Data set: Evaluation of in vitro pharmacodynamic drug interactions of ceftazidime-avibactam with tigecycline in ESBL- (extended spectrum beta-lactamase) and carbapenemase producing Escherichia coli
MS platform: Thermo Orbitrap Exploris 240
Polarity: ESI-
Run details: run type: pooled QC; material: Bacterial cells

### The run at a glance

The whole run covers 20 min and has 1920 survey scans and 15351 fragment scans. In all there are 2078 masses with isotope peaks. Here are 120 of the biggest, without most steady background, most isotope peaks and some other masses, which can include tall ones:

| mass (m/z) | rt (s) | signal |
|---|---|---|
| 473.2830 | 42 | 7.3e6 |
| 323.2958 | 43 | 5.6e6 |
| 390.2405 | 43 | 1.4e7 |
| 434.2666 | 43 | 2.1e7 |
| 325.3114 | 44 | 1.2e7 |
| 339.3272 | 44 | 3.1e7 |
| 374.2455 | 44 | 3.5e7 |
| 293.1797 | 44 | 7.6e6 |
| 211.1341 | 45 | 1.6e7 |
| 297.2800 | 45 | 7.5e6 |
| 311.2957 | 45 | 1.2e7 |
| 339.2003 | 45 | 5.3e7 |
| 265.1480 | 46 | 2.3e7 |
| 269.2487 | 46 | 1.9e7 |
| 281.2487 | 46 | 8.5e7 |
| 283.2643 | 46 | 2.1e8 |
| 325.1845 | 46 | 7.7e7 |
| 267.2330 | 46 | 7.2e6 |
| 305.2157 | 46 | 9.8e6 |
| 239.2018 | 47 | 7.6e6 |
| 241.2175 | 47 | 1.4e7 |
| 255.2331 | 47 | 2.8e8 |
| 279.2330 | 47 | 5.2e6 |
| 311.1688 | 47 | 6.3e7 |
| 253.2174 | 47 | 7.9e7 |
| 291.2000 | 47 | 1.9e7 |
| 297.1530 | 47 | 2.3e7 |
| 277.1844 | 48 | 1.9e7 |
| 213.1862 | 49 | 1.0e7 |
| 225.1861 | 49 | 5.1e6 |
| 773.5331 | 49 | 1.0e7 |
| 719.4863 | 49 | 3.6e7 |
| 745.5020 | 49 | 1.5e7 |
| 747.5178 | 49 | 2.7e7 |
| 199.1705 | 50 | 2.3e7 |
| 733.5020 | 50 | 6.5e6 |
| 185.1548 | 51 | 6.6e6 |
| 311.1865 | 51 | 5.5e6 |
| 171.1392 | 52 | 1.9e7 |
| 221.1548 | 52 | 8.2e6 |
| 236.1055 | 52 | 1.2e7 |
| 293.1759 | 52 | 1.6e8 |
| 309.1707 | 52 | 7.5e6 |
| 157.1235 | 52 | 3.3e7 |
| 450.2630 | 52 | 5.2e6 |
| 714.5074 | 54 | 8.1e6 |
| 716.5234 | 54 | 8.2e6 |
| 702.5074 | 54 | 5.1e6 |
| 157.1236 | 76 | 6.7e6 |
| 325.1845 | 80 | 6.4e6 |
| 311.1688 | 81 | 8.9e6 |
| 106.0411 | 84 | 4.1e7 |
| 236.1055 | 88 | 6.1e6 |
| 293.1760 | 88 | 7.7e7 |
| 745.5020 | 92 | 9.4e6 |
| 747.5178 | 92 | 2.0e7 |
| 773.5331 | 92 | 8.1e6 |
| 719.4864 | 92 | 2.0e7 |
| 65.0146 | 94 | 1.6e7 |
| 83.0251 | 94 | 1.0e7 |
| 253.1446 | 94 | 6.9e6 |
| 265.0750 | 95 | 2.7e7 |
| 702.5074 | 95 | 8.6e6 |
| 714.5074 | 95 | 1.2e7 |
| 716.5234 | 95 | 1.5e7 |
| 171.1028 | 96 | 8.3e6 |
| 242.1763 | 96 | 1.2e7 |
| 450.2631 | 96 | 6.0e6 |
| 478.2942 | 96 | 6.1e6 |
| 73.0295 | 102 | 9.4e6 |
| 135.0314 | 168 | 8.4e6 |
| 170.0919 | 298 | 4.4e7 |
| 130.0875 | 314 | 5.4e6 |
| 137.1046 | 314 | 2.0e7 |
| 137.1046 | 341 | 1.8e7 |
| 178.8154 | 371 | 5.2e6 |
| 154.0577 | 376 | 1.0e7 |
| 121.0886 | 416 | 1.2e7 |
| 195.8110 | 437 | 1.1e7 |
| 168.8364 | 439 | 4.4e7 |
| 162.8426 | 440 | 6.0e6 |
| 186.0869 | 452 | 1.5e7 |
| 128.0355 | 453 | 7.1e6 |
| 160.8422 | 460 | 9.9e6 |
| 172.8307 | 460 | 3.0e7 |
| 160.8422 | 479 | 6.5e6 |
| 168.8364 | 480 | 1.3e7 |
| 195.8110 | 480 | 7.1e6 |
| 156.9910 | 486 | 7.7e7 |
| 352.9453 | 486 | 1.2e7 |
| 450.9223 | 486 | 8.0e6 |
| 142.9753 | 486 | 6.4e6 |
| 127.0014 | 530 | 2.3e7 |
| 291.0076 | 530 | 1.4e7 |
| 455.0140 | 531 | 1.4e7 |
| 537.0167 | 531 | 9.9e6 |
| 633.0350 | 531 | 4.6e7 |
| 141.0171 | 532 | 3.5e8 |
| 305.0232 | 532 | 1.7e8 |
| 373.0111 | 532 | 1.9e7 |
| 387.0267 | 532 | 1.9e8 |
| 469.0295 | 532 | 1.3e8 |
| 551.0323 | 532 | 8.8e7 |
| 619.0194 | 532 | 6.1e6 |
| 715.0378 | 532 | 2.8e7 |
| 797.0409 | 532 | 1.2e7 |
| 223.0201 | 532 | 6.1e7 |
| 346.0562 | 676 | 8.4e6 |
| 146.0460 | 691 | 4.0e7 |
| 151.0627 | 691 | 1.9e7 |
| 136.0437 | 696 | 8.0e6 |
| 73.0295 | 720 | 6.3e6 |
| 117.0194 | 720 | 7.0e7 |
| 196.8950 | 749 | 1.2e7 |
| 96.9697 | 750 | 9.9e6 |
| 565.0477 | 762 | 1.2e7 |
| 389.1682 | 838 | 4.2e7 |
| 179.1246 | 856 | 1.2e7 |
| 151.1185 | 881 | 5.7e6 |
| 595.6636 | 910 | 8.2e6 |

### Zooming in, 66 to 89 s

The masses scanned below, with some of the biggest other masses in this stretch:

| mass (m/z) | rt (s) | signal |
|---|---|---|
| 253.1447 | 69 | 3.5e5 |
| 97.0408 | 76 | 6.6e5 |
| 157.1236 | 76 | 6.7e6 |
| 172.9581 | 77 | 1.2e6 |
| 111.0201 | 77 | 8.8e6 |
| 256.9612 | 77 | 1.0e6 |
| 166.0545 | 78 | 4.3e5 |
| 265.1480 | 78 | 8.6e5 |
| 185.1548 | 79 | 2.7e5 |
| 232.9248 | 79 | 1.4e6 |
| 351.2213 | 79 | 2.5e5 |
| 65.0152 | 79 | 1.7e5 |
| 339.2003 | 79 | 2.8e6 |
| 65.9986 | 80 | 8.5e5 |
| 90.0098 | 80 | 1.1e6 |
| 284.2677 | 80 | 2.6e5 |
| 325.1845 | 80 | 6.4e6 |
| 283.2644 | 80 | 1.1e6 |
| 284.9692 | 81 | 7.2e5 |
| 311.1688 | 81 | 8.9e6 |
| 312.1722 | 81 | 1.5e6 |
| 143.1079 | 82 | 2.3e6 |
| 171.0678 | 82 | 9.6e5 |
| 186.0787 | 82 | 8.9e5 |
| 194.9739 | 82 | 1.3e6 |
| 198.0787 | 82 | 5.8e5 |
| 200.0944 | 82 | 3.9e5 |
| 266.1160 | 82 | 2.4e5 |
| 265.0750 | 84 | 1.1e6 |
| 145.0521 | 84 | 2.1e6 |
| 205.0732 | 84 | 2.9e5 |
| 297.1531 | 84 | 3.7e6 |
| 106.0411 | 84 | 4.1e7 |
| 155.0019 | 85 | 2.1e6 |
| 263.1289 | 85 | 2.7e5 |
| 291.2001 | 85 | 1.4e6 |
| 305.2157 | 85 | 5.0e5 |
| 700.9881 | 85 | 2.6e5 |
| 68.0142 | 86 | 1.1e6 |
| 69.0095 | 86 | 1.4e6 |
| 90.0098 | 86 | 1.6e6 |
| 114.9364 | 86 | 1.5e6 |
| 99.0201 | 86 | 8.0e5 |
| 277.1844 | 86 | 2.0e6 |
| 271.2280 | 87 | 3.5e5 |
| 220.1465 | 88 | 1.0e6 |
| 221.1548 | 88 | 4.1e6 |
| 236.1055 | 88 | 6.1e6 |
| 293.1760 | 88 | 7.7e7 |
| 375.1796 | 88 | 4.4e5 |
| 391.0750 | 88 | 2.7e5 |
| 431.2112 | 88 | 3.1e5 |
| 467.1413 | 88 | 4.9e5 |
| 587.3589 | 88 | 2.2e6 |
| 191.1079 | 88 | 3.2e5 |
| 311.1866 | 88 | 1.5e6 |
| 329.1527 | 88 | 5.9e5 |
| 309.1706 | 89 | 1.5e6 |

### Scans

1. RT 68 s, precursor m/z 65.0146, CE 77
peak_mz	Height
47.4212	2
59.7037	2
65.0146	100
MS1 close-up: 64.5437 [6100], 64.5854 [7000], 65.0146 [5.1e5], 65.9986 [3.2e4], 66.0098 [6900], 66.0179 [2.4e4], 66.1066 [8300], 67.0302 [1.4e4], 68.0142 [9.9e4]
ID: The ion is C3HN2-. This scan alone may not settle the call.

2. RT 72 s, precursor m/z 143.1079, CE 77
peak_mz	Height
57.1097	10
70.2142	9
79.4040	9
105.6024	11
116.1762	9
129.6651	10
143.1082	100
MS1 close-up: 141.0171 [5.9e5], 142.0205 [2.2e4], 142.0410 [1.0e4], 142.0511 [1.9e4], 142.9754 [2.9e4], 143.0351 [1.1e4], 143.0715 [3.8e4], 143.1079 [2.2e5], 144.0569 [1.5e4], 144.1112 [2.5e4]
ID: The ion is C8H15O2-. This scan alone may not settle the call.

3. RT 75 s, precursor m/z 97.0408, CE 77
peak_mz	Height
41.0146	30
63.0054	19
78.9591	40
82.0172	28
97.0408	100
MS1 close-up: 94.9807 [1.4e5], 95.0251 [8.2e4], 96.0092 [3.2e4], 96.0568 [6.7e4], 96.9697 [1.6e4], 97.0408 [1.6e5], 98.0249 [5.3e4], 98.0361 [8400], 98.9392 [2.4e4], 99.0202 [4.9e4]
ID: Ion C4H5N2O-, likely [M-H]- of C4H6N2O; structure open.

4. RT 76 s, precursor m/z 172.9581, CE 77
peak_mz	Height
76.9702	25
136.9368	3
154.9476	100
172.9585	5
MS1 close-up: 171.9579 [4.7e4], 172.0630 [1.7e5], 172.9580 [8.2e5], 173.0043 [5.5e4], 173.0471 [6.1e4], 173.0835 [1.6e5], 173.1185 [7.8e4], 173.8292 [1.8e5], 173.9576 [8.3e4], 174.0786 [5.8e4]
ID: Losses from the precursor: H2O to 154.9476. Ion formula probably C2H5O5S2-. This scan alone may not settle the call.

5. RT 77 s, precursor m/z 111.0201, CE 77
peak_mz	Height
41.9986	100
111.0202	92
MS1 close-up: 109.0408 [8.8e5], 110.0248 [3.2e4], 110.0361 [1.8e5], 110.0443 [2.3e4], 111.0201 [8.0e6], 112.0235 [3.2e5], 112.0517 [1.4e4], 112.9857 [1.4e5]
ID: The ion is C4H3N2O2-. This scan alone may not settle the call.

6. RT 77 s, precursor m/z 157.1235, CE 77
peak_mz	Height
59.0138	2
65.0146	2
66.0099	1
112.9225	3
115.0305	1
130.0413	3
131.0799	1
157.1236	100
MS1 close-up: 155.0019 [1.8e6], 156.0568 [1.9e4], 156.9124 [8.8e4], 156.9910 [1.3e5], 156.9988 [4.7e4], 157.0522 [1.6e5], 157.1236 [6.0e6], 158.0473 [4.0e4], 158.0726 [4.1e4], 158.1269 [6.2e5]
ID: Ion C9H17O2-, likely [M-H]- of C9H18O2; structure open.

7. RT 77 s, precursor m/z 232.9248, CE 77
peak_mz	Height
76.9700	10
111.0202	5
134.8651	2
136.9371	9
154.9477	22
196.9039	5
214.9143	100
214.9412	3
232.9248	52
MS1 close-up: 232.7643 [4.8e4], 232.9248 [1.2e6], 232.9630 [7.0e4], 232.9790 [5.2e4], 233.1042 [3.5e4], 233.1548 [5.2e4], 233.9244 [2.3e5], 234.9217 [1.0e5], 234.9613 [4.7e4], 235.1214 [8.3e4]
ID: Reads as inorganic or metal-containing ion.

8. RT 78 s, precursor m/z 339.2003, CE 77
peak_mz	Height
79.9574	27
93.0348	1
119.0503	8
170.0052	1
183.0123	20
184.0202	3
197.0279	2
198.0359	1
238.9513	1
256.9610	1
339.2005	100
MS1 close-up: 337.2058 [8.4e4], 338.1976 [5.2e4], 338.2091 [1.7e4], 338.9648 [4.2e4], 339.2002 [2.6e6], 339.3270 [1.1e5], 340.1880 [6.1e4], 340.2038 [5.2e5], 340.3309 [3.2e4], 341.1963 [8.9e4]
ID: Likely calcium adduct ion: CaC13H35N2O3S-.

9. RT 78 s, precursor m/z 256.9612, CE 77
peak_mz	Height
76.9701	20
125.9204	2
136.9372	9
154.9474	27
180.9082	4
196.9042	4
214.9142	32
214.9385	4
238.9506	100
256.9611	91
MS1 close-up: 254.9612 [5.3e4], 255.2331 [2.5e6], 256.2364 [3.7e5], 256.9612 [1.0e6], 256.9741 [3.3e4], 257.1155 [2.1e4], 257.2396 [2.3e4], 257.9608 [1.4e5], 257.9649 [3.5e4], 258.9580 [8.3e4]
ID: Reads as inorganic or metal-containing ion.

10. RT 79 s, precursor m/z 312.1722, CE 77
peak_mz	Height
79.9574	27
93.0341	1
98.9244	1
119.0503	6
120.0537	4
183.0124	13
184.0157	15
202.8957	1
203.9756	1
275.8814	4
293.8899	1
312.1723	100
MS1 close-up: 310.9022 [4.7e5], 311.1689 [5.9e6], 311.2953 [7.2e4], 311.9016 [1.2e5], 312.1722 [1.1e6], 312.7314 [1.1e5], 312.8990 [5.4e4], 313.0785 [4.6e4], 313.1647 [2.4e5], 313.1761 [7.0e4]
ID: Ion C17H27O3S-, likely [M-H]- of C17H28O3S; structure open. Likely class: Benzene and substituted derivatives. What was isolated is the M+1 isotope of that ion.

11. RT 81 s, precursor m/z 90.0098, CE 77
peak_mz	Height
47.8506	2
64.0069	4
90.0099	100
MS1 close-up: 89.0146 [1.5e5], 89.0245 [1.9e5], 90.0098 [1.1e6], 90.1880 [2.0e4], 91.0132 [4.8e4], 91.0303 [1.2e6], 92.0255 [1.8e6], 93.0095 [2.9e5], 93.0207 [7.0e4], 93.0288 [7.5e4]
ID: Ion formula probably C4N3-. This scan alone may not settle the call.
Structure candidates for C4HN3 [M-H]-, most likely first: Cyanoform, N#CC(C#N)C#N 0.30; 2-(iminomethylidene)propanedinitrile, N#CC(=C=N)C#N 0.10; none of these 0.60

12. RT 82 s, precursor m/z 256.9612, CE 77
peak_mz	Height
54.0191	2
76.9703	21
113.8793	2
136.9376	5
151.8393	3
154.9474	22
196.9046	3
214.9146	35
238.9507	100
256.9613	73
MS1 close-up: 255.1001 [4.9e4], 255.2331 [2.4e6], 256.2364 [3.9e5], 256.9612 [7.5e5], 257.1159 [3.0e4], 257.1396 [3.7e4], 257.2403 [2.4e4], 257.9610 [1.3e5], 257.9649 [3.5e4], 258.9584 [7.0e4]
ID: Reads as inorganic or metal-containing ion.

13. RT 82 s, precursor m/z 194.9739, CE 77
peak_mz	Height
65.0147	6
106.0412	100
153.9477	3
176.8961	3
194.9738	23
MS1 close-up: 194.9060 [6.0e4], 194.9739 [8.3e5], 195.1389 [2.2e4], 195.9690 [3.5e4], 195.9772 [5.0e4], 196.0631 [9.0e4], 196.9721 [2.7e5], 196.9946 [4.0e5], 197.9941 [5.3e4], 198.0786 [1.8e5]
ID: Reads as inorganic or metal-containing ion. This scan alone may not settle the call.

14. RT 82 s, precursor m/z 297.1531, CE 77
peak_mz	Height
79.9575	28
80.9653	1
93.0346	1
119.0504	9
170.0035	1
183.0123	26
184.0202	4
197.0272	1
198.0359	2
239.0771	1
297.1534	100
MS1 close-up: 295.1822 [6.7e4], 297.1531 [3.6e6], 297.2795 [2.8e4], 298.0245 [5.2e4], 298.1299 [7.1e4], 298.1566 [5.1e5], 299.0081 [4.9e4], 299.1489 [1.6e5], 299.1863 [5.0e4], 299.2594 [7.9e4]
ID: [M-H]- of C16H26O3S; a weak lead is 4-decan-3-ylbenzenesulfonic acid, CCCCCCCC(CC)c1ccc(S(=O)(=O)O)cc1 or something close to it. Likely class: Benzene and substituted derivatives.
Structure candidates for C16H26O3S [M-H]-, most likely first: 4-decan-3-ylbenzenesulfonic acid, CCCCCCCC(CC)c1ccc(S(=O)(=O)O)cc1 0.26; 4-decan-5-ylbenzenesulfonic acid, CCCCCC(CCCC)c1ccc(S(=O)(=O)O)cc1 0.13; C10-LAS, CCCCCCC(CCC)c1ccc(S(=O)(=O)O)cc1 0.10; 4-decan-2-ylbenzenesulfonic acid, CCCCCCCCC(C)c1ccc(S(=O)(=O)O)cc1 0.09; none of these 0.42

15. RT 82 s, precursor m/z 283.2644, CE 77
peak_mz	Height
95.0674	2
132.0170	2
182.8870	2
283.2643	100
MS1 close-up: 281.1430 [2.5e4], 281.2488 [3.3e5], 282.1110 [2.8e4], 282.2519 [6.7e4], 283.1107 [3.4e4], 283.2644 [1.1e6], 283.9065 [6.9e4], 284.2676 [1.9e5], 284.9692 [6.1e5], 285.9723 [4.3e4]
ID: The ion is C18H35O2-.

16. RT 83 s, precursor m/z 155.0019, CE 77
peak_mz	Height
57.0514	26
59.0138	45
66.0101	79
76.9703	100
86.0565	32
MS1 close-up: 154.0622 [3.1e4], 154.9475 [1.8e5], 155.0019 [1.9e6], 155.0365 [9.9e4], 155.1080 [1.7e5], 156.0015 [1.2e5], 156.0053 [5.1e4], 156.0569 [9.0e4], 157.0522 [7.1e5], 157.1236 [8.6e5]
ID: Ion formula probably C3H7O5S-.

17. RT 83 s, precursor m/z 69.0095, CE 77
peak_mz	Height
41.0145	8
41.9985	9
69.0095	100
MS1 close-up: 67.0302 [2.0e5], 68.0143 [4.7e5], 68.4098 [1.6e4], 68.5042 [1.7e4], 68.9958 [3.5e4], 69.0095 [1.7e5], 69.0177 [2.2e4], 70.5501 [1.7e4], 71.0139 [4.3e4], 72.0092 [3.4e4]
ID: Losses from the precursor: HCN to 41.9985, CO to 41.0145. Ion C2HN2O-, likely [M-H]- of C2H2N2O; structure open.

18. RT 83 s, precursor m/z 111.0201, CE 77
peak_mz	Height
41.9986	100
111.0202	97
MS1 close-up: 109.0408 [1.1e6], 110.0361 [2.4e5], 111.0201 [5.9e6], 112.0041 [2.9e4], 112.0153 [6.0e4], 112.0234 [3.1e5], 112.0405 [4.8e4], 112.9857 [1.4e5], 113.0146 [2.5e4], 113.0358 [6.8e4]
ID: The ion is C4H3N2O2-. This scan alone may not settle the call.

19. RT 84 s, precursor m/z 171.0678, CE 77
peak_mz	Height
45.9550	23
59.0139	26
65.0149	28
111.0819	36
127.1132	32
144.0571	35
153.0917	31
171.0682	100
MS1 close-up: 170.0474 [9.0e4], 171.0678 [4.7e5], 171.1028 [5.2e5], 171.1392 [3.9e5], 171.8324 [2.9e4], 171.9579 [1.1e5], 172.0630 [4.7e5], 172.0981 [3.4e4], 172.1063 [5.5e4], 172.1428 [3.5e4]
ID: Losses from the precursor: HCN to 144.0571. Ion formula probably C9H7N4-. The spectrum may be mixed.

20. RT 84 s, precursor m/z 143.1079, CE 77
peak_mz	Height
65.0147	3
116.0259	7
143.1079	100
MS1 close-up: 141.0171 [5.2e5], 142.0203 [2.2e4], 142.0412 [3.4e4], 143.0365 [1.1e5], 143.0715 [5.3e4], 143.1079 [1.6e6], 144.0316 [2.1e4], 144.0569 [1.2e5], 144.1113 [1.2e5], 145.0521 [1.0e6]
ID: Ion C8H15O2-, likely [M-H]- of C8H16O2; structure open.

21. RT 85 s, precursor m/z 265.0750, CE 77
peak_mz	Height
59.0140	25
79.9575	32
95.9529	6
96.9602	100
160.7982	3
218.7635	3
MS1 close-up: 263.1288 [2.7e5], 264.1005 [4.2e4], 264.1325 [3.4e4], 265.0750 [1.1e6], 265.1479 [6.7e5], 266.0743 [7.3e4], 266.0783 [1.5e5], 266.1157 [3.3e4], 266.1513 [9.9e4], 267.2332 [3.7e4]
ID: Ion formula probably C10H17O6S-.

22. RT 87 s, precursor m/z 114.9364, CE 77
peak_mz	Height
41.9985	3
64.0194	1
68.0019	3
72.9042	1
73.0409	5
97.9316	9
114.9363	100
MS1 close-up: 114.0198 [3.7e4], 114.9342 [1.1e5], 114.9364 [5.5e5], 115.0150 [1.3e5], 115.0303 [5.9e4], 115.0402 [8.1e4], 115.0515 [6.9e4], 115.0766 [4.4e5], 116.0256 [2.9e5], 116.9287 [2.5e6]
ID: No formula scored well. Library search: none. The spectrum may be mixed.

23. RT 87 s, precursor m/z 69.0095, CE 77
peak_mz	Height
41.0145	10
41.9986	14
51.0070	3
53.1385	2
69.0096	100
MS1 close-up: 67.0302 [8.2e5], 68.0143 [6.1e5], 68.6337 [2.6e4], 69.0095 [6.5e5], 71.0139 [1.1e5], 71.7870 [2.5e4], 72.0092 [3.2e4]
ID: Losses from the precursor: HCN to 41.9986, CO to 41.0145. Ion C2HN2O-, likely [M-H]- of C2H2N2O; structure open.

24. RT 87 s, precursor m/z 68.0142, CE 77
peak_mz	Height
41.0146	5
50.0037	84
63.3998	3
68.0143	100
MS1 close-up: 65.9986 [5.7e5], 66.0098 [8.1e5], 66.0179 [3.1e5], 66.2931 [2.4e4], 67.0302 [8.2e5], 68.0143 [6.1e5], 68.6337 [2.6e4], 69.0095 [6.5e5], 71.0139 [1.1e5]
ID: Losses from the precursor: H2O to 50.0037. Ion C3H2NO-, likely [M-H]- of C3H3NO; structure open.

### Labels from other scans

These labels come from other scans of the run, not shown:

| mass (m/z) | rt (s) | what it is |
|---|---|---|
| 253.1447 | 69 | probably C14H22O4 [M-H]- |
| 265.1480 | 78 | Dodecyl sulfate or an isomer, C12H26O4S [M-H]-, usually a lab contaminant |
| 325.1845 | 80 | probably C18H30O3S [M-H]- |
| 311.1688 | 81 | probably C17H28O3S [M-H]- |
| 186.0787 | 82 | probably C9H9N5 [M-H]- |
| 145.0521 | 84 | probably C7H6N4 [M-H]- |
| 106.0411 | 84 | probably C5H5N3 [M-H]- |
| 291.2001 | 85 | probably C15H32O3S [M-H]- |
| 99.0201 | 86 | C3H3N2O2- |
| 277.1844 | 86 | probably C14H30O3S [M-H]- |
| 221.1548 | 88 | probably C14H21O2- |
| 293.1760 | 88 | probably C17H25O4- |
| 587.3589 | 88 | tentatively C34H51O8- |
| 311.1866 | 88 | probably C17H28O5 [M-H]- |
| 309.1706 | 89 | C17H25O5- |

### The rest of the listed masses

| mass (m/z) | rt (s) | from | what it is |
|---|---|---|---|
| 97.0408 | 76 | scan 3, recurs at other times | probably C4H6N2O [M-H]- (perhaps background, or a peak's tail) |
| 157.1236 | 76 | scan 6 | probably C9H18O2 [M-H]- |
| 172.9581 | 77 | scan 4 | tentatively C2H5O5S2- |
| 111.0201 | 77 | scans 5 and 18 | probably C4H3N2O2- |
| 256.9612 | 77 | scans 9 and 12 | probably an inorganic or metal-containing ion |
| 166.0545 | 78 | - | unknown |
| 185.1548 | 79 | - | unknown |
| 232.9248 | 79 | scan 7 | probably an inorganic or metal-containing ion |
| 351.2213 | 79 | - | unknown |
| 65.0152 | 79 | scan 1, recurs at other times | probably C3HN2- (perhaps background, or a peak's tail) |
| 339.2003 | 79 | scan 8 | probably a calcium adduct ion |
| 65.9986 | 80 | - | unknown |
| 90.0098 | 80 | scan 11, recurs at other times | tentatively C4N3- (perhaps background, or a peak's tail) |
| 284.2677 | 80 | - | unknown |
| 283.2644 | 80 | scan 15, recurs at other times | probably C18H35O2- (perhaps background, or a peak's tail) |
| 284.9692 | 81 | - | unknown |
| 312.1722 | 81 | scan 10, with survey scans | probably an isotope peak of 311.1688 |
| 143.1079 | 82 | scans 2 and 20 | probably C8H16O2 [M-H]- |
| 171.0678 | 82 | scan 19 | tentatively C9H7N4- (the spectrum may be mixed) |
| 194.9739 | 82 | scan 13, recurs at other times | probably an inorganic or metal-containing ion (perhaps background, or a peak's tail) |
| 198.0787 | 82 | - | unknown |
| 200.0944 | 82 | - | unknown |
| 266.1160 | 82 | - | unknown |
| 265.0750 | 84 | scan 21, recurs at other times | tentatively C10H17O6S- (perhaps background, or a peak's tail) |
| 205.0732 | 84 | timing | probably [M+CH3COO]- of the molecule that gives 145.0521 (C7H6N4) |
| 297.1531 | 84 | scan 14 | tentatively 4-decan-3-ylbenzenesulfonic acid or an isomer, C16H26O3S [M-H]-, usually a lab contaminant |
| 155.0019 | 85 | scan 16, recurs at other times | tentatively C3H7O5S- (perhaps background, or a peak's tail) |
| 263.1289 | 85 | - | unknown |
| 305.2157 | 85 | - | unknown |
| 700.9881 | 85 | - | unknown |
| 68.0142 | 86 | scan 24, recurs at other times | probably C3H3NO [M-H]- (perhaps background, or a peak's tail) |
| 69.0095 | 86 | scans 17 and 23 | probably C2H2N2O [M-H]- |
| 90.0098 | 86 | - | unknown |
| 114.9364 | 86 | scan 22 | unknown |
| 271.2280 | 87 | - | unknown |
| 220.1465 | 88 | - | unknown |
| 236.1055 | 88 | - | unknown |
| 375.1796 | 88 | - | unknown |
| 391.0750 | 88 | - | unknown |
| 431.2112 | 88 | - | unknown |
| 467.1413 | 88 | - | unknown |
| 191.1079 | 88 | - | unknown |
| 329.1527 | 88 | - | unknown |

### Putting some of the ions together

- At 84 s, 2 masses probably come from one molecule, C7H6N4: 145.0521 [M-H]- and 205.0732 [M+CH3COO]-.